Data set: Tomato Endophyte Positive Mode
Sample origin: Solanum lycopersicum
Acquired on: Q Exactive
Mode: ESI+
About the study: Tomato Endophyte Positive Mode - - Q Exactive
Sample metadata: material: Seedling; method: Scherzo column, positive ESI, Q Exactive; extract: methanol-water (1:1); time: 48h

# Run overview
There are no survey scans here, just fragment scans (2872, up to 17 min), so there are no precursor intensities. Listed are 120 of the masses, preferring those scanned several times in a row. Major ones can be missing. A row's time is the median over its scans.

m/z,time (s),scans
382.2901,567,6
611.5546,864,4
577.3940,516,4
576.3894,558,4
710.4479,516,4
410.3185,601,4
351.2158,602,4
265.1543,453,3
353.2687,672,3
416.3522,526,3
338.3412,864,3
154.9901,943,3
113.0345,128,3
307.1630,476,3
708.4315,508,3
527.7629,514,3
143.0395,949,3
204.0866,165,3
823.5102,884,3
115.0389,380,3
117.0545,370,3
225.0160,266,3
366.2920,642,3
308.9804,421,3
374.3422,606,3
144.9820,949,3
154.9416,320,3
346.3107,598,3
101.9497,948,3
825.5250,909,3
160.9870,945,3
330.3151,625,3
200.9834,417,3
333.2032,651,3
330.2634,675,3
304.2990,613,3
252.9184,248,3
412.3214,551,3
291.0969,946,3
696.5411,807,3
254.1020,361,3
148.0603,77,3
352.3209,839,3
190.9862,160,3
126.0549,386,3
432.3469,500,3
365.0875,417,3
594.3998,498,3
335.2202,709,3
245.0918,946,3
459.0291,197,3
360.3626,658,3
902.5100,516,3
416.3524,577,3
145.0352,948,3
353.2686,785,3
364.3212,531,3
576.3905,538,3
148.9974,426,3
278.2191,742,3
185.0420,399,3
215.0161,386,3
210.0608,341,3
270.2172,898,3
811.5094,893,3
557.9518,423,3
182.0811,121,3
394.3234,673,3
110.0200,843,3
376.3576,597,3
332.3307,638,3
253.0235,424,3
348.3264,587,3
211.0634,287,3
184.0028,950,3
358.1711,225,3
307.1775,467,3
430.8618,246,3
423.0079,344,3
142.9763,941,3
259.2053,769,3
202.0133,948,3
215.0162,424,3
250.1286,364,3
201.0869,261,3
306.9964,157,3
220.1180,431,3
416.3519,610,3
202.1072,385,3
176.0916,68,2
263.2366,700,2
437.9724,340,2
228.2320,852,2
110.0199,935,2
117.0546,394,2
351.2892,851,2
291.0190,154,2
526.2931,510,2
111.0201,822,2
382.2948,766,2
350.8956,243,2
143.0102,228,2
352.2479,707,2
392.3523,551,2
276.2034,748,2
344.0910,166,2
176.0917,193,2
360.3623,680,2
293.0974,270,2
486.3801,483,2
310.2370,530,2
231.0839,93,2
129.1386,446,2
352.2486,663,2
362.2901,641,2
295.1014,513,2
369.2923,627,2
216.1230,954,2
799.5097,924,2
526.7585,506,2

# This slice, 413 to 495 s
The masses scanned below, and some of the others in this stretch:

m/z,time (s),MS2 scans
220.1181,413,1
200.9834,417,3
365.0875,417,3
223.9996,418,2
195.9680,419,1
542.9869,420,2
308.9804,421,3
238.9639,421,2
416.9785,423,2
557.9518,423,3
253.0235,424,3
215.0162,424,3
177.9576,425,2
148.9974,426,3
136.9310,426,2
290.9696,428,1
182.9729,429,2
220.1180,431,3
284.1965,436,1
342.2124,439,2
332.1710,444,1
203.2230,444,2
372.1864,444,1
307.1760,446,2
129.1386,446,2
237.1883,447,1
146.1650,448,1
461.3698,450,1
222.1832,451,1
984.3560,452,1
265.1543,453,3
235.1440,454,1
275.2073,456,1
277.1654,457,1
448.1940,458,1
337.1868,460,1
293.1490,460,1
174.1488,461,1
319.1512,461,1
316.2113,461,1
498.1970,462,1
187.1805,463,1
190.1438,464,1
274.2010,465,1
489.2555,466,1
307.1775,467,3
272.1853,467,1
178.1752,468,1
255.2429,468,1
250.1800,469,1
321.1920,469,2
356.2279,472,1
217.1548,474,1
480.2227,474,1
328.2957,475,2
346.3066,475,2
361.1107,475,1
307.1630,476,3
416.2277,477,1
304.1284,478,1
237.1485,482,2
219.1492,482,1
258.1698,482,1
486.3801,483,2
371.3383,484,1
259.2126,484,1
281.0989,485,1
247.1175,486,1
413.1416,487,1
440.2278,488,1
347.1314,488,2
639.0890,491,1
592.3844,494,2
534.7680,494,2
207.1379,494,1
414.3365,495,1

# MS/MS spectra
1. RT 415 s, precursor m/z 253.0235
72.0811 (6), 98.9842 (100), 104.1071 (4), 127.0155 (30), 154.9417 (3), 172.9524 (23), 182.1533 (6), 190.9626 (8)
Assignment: Tentative composition C4H15O8P2+. Class: Organic phosphoric acids and derivatives.
Peak assignments:
127.0155: C2H8O4P+
98.9842: H4O4P+

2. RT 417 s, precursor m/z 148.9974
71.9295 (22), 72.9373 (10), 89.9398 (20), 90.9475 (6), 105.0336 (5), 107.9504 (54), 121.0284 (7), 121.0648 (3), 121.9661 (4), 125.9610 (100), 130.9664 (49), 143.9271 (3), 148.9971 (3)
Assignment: Likely inorganic or metal-containing ion.

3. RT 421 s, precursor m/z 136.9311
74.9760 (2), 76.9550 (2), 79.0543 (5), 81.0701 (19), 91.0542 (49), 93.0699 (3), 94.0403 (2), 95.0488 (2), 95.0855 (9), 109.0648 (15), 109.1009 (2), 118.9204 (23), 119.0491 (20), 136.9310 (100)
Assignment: Mass differences fit H2O to 118.9204. Formula: undetermined. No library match.

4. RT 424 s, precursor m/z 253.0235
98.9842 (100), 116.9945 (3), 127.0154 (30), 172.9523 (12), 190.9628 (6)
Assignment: Tentative composition C4H15O8P2+.
Peak assignments:
127.0154: C2H8O4P+
98.9842: H4O4P+

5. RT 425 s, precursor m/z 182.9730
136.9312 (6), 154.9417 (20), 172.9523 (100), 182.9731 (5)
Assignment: Likely inorganic or metal-containing ion.

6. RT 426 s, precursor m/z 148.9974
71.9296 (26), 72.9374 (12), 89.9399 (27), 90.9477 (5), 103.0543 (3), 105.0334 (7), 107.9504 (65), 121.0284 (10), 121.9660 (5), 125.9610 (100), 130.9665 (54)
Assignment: Likely inorganic or metal-containing ion.

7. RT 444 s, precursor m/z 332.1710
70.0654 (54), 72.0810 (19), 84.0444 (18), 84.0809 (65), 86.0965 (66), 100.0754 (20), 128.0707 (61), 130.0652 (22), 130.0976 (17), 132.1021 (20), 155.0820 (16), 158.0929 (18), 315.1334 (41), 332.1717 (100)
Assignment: Tentative composition C16H22N5O3+.
Peak assignments:
332.1717: C16H22N5O3+ precursor
158.0929: C6H12N3O2+
155.0820: C7H11N2O2+
132.1021: C6H14NO2+
130.0976: C5H12N3O+
130.0652: C9H8N+
128.0707: C6H10NO2+
100.0754: C5H10NO+
86.0965: C5H12N+
84.0809: C5H10N+
84.0444: C4H6NO+
72.0810: C4H10N+
70.0654: C4H8N+

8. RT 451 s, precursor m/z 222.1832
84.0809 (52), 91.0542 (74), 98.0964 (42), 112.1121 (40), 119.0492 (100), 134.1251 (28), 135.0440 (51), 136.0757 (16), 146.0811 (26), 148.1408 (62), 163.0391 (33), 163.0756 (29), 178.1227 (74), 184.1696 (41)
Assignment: Tentative composition C14H24NO+.
Peak assignments:
184.1696: C11H22NO+ (C3H2 lost)
178.1227: C11H16NO+ (C3H8 lost)
136.0757: C8H10NO+ (C6H14 lost)
119.0492: C8H7O+
112.1121: C7H14N+
98.0964: C6H12N+
91.0542: C7H7+
84.0809: C5H10N+

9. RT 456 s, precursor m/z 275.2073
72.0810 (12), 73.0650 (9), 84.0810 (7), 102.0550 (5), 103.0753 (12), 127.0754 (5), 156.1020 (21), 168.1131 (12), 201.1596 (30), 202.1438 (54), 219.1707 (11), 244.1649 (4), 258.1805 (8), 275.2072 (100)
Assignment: Likely formula C12H26N4O3 ([M+H]+, ion C12H27N4O3+). Class: Carboxylic acids and derivatives.
Peak assignments:
275.2072: C12H27N4O3+ precursor
258.1805: C12H24N3O3+ (NH3 lost)
244.1649: C11H22N3O3+ (CH5N lost)
219.1707: C10H23N2O3+ (C2H4N2 lost)
202.1438: C10H20NO3+ (C2H7N3 lost)
201.1596: C10H21N2O2+ (C2H6N2O lost)
156.1020: C8H14NO2+
127.0754: C7H11O2+
103.0753: C5H11O2+
102.0550: C4H8NO2+
84.0810: C5H10N+
73.0650: C4H9O+
72.0810: C4H10N+

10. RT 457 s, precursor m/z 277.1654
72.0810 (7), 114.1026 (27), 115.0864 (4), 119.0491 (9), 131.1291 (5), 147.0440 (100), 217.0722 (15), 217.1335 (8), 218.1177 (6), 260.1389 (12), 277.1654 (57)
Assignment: Level 2: Coumaroyl agmatine | C14H20N4O2 | [M+H]+ | C(=CC(=O)NCCCCN=C(N)N)c1ccc(O)cc1.
Peak assignments:
277.1654: C14H21N4O2+ precursor
260.1389: C14H18N3O2+ (NH3 lost)
218.1177: C13H16NO2+ (CH5N3 lost)
217.1335: C13H17N2O+ (CH4N2O lost)
147.0440: C9H7O2+ coumaroyl acylium
131.1291: C5H15N4+
119.0491: C8H7O+
115.0864: C5H11N2O+
114.1026: C5H12N3+
72.0810: C4H10N+

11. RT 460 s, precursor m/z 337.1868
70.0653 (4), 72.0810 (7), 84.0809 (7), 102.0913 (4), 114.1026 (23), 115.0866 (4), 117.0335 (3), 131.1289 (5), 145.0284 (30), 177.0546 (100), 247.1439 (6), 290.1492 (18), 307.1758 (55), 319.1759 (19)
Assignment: Likely formula C16H24N4O4 ([M+H]+, ion C16H25N4O4+).
Peak assignments:
319.1759: C16H23N4O3+ (H2O lost)
307.1758: C15H23N4O3+ (CH2O lost)
290.1492: C15H20N3O3+ (CH5NO lost)
247.1439: C14H19N2O2+ (C2H6N2O2 lost)
177.0546: C10H9O3+
145.0284: C9H5O2+
131.1289: C5H15N4+
114.1026: C5H12N3+
84.0809: C5H10N+
72.0810: C4H10N+

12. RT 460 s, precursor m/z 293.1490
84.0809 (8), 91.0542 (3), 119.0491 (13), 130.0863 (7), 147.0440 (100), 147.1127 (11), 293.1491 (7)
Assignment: Likely formula C15H20N2O4 ([M+H]+, ion C15H21N2O4+).
Possible structures for C15H20N2O4 [M+H]+ (probability):
0.25 NC(CCCCNC(=O)C=Cc1ccc(O)cc1)C(=O)O (in silico)
0.75 something else
Peak assignments:
293.1491: C15H21N2O4+ precursor
147.1127: C6H15N2O2+
147.0440: C9H7O2+
130.0863: C6H12NO2+
119.0491: C8H7O+
84.0809: C5H10N+

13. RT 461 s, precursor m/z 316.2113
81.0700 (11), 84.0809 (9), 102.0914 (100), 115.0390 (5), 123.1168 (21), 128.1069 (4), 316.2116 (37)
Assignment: Likely formula C16H29NO5 ([M+H]+, ion C16H30NO5+).
Possible structures for C16H29NO5 [M+H]+ (probability):
0.11 COC(=O)CCC(=O)OCCN1C(C)(C)CC(O)CC1(C)C
0.03 CC1(C)CC(OC(=O)CCCC(=O)O)CC(C)(C)N1CCO (in silico)
0.03 COC(=O)CCC(=O)OC1CC(C)(C)N(CCO)C(C)(C)C1 (in silico)
0.83 something else
Peak assignments:
316.2116: C16H30NO5+ precursor
128.1069: C7H14NO+
123.1168: C9H15+
115.0390: C5H7O3+
102.0914: C5H12NO+
84.0809: C5H10N+
81.0700: C6H9+

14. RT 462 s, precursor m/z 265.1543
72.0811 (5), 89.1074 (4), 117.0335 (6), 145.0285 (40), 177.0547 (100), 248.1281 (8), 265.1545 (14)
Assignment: Putatively Feruloylputrescine (C14H20N2O3, [M+H]+): Oc1ccc(C=CC(=O)NCCCCN)cc1OC.
Peak assignments:
265.1545: C14H21N2O3+ precursor
248.1281: C14H18NO3+ (NH3 lost)
177.0547: C10H9O3+ feruloyl acylium
145.0285: C9H5O2+
117.0335: C8H5O+
89.1074: C4H13N2+
72.0811: C4H10N+

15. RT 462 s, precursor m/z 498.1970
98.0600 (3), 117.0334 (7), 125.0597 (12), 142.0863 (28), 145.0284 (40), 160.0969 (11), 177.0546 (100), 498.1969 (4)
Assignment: The ion is C23H32NO11+. Class: Cinnamic acids and derivatives.
Peak assignments:
498.1969: C23H32NO11+ precursor
177.0546: C10H9O3+
160.0969: C7H14NO3+
145.0284: C9H5O2+
142.0863: C7H12NO2+
125.0597: C7H9O2+
117.0334: C8H5O+

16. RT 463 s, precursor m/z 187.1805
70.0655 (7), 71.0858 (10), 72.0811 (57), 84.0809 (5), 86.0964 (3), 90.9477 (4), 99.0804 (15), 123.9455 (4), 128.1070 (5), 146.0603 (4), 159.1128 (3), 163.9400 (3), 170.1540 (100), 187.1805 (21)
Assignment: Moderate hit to putrescine-C6:0, C(C)CCCC(=O)NCCCCN; C10H22N2O as [M+H]+. The formula is firmer than the structure.
Peak assignments:
187.1805: C10H23N2O+ precursor
170.1540: C10H20NO+ (NH3 lost)
128.1070: C7H14NO+ (C3H9N lost)
99.0804: C6H11O+ (C4H12N2 lost)
72.0811: C4H10N+
71.0858: C5H11+

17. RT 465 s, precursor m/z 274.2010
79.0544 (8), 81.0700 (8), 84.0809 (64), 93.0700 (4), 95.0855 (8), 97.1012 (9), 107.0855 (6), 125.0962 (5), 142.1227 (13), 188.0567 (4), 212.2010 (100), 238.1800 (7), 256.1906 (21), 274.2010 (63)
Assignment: Likely formula C14H27NO4 ([M+H]+, ion C14H28NO4+).
Possible structures for C14H27NO4 [M+H]+ (probability):
0.15 CC1NC(CCCCCC(O)CC(=O)O)CCC1O (in silico)
0.85 something else
Peak assignments:
274.2010: C14H28NO4+ precursor
256.1906: C14H26NO3+ (H2O lost)
238.1800: C14H24NO2+ (2 H2O lost)
212.2010: C13H26NO+ (CH2O3 lost)
142.1227: C8H16NO+
125.0962: C8H13O+
107.0855: C8H11+
97.1012: C7H13+
95.0855: C7H11+
93.0700: C7H9+
84.0809: C5H10N+
81.0700: C6H9+
79.0544: C6H7+

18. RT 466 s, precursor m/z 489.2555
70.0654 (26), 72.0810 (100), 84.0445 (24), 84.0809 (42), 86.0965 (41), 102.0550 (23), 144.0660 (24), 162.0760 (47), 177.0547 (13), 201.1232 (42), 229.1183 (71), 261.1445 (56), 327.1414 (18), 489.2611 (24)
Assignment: Likely formula C21H36N4O9 ([M+H]+, ion C21H37N4O9+).
Peak assignments:
489.2611: C21H37N4O9+ precursor
327.1414: C14H21N3O6+•
261.1445: C11H21N2O5+
229.1183: C10H17N2O4+
201.1232: C9H17N2O3+
177.0547: C10H9O3+
162.0760: C6H12NO4+
144.0660: C6H10NO3+
102.0550: C4H8NO2+
86.0965: C5H12N+
84.0809: C5H10N+
84.0445: C4H6NO+
72.0810: C4H10N+
70.0654: C4H8N+

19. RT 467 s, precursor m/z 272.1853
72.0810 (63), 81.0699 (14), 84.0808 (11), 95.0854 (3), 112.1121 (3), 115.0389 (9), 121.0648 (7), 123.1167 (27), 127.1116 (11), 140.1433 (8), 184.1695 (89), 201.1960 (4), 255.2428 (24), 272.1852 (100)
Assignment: Tentative composition C14H26NO4+.
Peak assignments:
272.1852: C14H26NO4+ precursor
184.1695: C11H22NO+ (C3H4O3 lost)
140.1433: C9H18N+
127.1116: C8H15O+
123.1167: C9H15+
121.0648: C8H9O+
115.0389: C5H7O3+
84.0808: C5H10N+
81.0699: C6H9+
72.0810: C4H10N+

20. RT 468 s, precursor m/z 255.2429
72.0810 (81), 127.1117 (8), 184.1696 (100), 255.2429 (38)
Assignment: The ion is C15H31N2O+.
Possible structures for C15H30N2O [M+H]+ (probability):
0.15 CCCCCCCC(=O)NCCCN1CCCC1 (in silico)
0.85 something else
Peak assignments:
255.2429: C15H31N2O+ precursor
184.1696: C11H22NO+ (C4H9N lost)
127.1117: C8H15O+
72.0810: C4H10N+

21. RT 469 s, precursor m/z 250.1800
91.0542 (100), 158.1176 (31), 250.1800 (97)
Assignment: The ion is C15H24NO2+.
Possible structures (probability):
0.09 C[N+](C)(CCCCCC(=O)O)Cc1ccccc1 as [M]+ (in silico)
0.04 CCOC(=O)C[N+](CC)(CC)Cc1ccccc1 as [M]+ (in silico)
0.04 1-phenylmethoxy-3-piperidin-1-ylpropan-2-ol, OC(COCc1ccccc1)CN1CCCCC1 as [M+H]+
0.83 something else
Peak assignments:
250.1800: C15H24NO2+ precursor
158.1176: C8H16NO2+ (C7H8 lost)
91.0542: C7H7+

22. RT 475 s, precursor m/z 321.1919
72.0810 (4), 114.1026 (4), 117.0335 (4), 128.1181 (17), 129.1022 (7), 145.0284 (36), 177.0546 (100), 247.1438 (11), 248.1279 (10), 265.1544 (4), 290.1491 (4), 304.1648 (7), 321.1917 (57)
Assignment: Level 3: related to the [M+H]+ ion of Feruloyl agmatine, COc1cc(C=CC(=O)NCCCCN=C(N)N)ccc1O, with +CH2 (+14.0157 Da). 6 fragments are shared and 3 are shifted. Likely C16H24N4O3, observed as [M+H]+. The scaffold is a hypothesis.
Peak assignments:
321.1917: C16H25N4O3+ precursor
304.1648: C16H22N3O3+ (NH3 lost)
290.1491: C15H20N3O3+ (CH5N lost)
248.1279: C14H18NO3+ (C2H7N3 lost)
247.1438: C14H19N2O2+ (C2H6N2O lost)
177.0546: C10H9O3+
145.0284: C9H5O2+
129.1022: C6H13N2O+
128.1181: C6H14N3+
117.0335: C8H5O+
114.1026: C5H12N3+

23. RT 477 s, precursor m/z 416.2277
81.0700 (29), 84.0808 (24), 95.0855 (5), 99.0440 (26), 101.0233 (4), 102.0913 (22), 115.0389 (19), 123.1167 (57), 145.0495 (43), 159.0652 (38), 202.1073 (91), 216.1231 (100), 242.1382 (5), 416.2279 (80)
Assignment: Likely formula C20H33NO8 ([M+H]+, ion C20H34NO8+).
Peak assignments:
416.2279: C20H34NO8+ precursor
242.1382: C12H20NO4+
216.1231: C10H18NO4+
202.1073: C9H16NO4+
159.0652: C7H11O4+
145.0495: C6H9O4+
123.1167: C9H15+
115.0389: C5H7O3+
102.0913: C5H12NO+
101.0233: C4H5O3+
99.0440: C5H7O2+
95.0855: C7H11+
84.0808: C5H10N+
81.0700: C6H9+

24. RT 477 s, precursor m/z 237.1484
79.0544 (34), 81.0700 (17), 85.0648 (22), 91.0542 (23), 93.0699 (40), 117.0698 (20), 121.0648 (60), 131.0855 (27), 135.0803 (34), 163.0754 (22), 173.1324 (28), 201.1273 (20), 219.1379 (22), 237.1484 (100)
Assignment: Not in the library, but it fragments like 8-[3-oxo-2-[(E)-pent-2-enyl]cyclopenten-1-yl]octanoic acid (CCC=CCC1=C(CCCCCCCC(=O)O)CCC1=O) offset by -56.0626 = -C4H8. (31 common, 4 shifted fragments) Formula C14H20O3, [M+H]+. Treat the relationship as a lead only.
Peak assignments:
237.1484: C14H21O3+ precursor
219.1379: C14H19O2+ (H2O lost)
201.1273: C14H17O+ (2 H2O lost)
173.1324: C13H17+ (CH2O2 + H2O lost)
163.0754: C10H11O2+ (C4H10O lost)
135.0803: C9H11O+
131.0855: C10H11+
121.0648: C8H9O+
117.0698: C9H9+
93.0699: C7H9+
91.0542: C7H7+
81.0700: C6H9+
79.0544: C6H7+

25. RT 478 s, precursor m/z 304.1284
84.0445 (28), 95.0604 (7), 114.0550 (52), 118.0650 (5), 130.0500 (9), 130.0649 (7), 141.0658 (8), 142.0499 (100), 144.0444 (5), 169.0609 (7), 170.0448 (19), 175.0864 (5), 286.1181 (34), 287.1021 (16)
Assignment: Likely formula C15H17N3O4 ([M+H]+, ion C15H18N3O4+).
Possible structures for C15H17N3O4 [M+H]+ (probability):
0.22 NC(=O)CCC(NCC(=O)c1c[nH]c2ccccc12)C(=O)O (in silico)
0.78 something else
Peak assignments:
287.1021: C15H15N2O4+ (NH3 lost)
286.1181: C15H16N3O3+ (H2O lost)
175.0864: C10H11N2O+
170.0448: C7H8NO4+
169.0609: C7H9N2O3+
144.0444: C9H6NO+
142.0499: C6H8NO3+
141.0658: C6H9N2O2+
130.0649: C9H8N+
130.0500: C5H8NO3+
118.0650: C8H8N+
114.0550: C5H8NO2+
95.0604: C5H7N2+
84.0445: C4H6NO+

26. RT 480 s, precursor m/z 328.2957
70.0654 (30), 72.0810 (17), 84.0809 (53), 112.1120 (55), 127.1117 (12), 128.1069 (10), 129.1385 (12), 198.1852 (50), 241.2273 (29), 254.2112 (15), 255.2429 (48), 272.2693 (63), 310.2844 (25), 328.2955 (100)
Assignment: Tentative composition C18H38N3O2+.
Peak assignments:
328.2955: C18H38N3O2+ precursor
310.2844: C18H36N3O+ (H2O lost)
272.2693: C15H34N3O+ (C3H4O lost)
255.2429: C15H31N2O+ (C3H7NO lost)
254.2112: C15H28NO2+ (C3H10N2 lost)
241.2273: C14H29N2O+ (C4H9NO lost)
198.1852: C12H24NO+
129.1385: C7H17N2+
128.1069: C7H14NO+
127.1117: C8H15O+
112.1120: C7H14N+
84.0809: C5H10N+
72.0810: C4H10N+
70.0654: C4H8N+

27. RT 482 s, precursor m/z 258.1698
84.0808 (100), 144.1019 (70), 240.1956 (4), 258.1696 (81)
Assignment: The ion is C13H24NO4+.
Peak assignments:
258.1696: C13H24NO4+ precursor
144.1019: C7H14NO2+
84.0808: C5H10N+

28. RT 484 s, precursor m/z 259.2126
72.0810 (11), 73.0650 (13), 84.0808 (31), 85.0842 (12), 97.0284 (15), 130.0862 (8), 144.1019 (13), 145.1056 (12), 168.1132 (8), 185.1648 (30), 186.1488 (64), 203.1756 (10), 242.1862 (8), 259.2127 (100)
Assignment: The ion is C12H27N4O2+.
Peak assignments:
259.2127: C12H27N4O2+ precursor
242.1862: C12H24N3O2+ (NH3 lost)
203.1756: C10H23N2O2+ (C2H4N2 lost)
186.1488: C10H20NO2+ (C2H7N3 lost)
185.1648: C10H21N2O+ (C2H6N2O lost)
144.1019: C7H14NO2+
130.0862: C6H12NO2+
97.0284: C5H5O2+
84.0808: C5H10N+
73.0650: C4H9O+
72.0810: C4H10N+

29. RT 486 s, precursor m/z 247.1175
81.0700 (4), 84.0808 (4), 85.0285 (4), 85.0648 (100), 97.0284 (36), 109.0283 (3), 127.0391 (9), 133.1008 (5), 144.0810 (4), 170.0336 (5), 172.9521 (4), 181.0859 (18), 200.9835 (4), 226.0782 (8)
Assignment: The ion is C11H19O6+.
Peak assignments:
181.0859: C10H13O3+
133.1008: C10H13+
127.0391: C6H7O3+
97.0284: C5H5O2+
85.0648: C5H9O+

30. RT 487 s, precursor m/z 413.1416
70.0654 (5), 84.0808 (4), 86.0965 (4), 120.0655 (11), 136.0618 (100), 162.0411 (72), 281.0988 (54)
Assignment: N6-Threonylcarbamoyladenosine, C15H20N6O8, [M+H]+, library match (level 2). SMILES OC1C(CO)OC(n2cnc3c(NC(=O)NC(C(=O)O)C(C)O)ncnc32)C1O.
Peak assignments:
281.0988: C10H13N6O4+
162.0411: C6H4N5O+
136.0618: C5H6N5+ protonated adenine
120.0655: C4H10NO3+

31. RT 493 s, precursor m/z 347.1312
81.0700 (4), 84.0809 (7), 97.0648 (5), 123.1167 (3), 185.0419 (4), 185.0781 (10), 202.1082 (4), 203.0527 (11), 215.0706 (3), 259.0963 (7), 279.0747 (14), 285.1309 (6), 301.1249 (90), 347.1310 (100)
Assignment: Likely formula C13H24O9 ([M+Na]+, ion C13H24NaO9+).
Possible structures for C13H24O9 [M+Na]+ (probability):
0.11 O=C(O)C(O)CCCCCOC1OC(CO)C(O)C(O)C1O (in silico)
0.89 something else
Peak assignments:
347.1310: C13H24NaO9+ precursor
301.1249: C12H22NaO7+ (CH2O2 lost)
285.1309: C12H22NaO6+ (CH2O3 lost)
203.0527: C6H12NaO6+
185.0781: C7H14NaO4+
185.0419: C6H10NaO5+
97.0648: C6H9O+
81.0700: C6H9+

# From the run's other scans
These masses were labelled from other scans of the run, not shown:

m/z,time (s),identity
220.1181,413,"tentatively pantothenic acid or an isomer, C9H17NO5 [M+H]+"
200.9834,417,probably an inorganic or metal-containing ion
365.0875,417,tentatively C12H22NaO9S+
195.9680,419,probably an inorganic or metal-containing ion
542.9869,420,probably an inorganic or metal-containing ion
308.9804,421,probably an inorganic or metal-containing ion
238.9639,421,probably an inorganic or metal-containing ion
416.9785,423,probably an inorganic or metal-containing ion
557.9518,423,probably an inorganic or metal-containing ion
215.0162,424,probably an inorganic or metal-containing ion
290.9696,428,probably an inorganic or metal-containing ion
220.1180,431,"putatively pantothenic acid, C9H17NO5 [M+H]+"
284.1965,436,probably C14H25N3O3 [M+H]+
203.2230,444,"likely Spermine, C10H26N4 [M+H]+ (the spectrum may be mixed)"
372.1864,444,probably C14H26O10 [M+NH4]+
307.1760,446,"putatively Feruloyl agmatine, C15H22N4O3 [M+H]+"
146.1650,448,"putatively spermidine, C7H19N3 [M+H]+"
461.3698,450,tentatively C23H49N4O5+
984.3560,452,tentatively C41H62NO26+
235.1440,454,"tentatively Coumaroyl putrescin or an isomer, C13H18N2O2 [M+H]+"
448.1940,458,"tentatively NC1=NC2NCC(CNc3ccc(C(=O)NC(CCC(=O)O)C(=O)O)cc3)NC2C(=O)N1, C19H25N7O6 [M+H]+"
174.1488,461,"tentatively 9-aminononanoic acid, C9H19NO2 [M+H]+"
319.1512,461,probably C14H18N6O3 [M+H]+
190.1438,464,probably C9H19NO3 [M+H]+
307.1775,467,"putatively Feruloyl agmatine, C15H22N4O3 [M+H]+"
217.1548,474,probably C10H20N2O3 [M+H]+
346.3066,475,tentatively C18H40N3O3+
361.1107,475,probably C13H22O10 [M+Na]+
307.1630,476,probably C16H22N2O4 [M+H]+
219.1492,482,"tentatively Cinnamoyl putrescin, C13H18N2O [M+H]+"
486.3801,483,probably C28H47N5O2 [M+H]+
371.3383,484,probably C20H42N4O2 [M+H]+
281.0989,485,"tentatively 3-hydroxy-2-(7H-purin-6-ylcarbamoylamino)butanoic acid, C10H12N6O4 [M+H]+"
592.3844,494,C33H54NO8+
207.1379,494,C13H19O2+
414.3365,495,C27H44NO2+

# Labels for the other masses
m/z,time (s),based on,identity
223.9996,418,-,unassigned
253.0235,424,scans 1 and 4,tentatively C4H15O8P2+
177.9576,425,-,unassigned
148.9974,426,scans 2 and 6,probably an inorganic or metal-containing ion
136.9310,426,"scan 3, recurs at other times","unassigned (perhaps background, or a peak's tail)"
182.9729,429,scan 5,probably an inorganic or metal-containing ion
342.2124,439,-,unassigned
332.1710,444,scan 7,tentatively C16H22N5O3+
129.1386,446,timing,probably [M+H-NH3]+ of the molecule that gives 146.1650 (putatively spermidine)
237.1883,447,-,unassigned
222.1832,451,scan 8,tentatively C14H24NO+
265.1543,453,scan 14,"putatively Feruloylputrescine, C14H20N2O3 [M+H]+"
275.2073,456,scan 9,probably C12H26N4O3 [M+H]+
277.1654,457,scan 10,"putatively Coumaroyl agmatine, C14H20N4O2 [M+H]+"
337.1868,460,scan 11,probably C16H24N4O4 [M+H]+
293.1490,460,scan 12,probably C15H20N2O4 [M+H]+
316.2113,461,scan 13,probably C16H29NO5 [M+H]+
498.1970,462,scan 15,C23H32NO11+
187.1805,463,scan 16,"tentatively putrescine-C6:0 or an isomer, C10H22N2O [M+H]+"
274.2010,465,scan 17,probably C14H27NO4 [M+H]+
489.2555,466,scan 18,probably C21H36N4O9 [M+H]+
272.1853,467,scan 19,tentatively C14H26NO4+
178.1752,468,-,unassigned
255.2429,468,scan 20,C15H31N2O+
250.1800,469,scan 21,C15H24NO2+
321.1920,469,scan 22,probably C16H24N4O3 [M+H]+
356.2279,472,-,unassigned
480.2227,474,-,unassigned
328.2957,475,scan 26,tentatively C18H38N3O2+
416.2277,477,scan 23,probably C20H33NO8 [M+H]+
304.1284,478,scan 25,probably C15H17N3O4 [M+H]+
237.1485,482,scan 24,probably C14H20O3 [M+H]+
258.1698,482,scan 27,C13H24NO4+
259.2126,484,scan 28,C12H27N4O2+
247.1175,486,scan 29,C11H19O6+
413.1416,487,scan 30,"putatively N6-Threonylcarbamoyladenosine, C15H20N6O8 [M+H]+"
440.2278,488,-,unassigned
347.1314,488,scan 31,probably C13H24O9 [M+Na]+
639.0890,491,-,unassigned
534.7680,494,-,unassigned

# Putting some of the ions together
- At 448 s, 2 masses probably come from one molecule, putatively spermidine (C7H19N3): 146.1650 [M+H]+ and 129.1386 [M+H-NH3]+.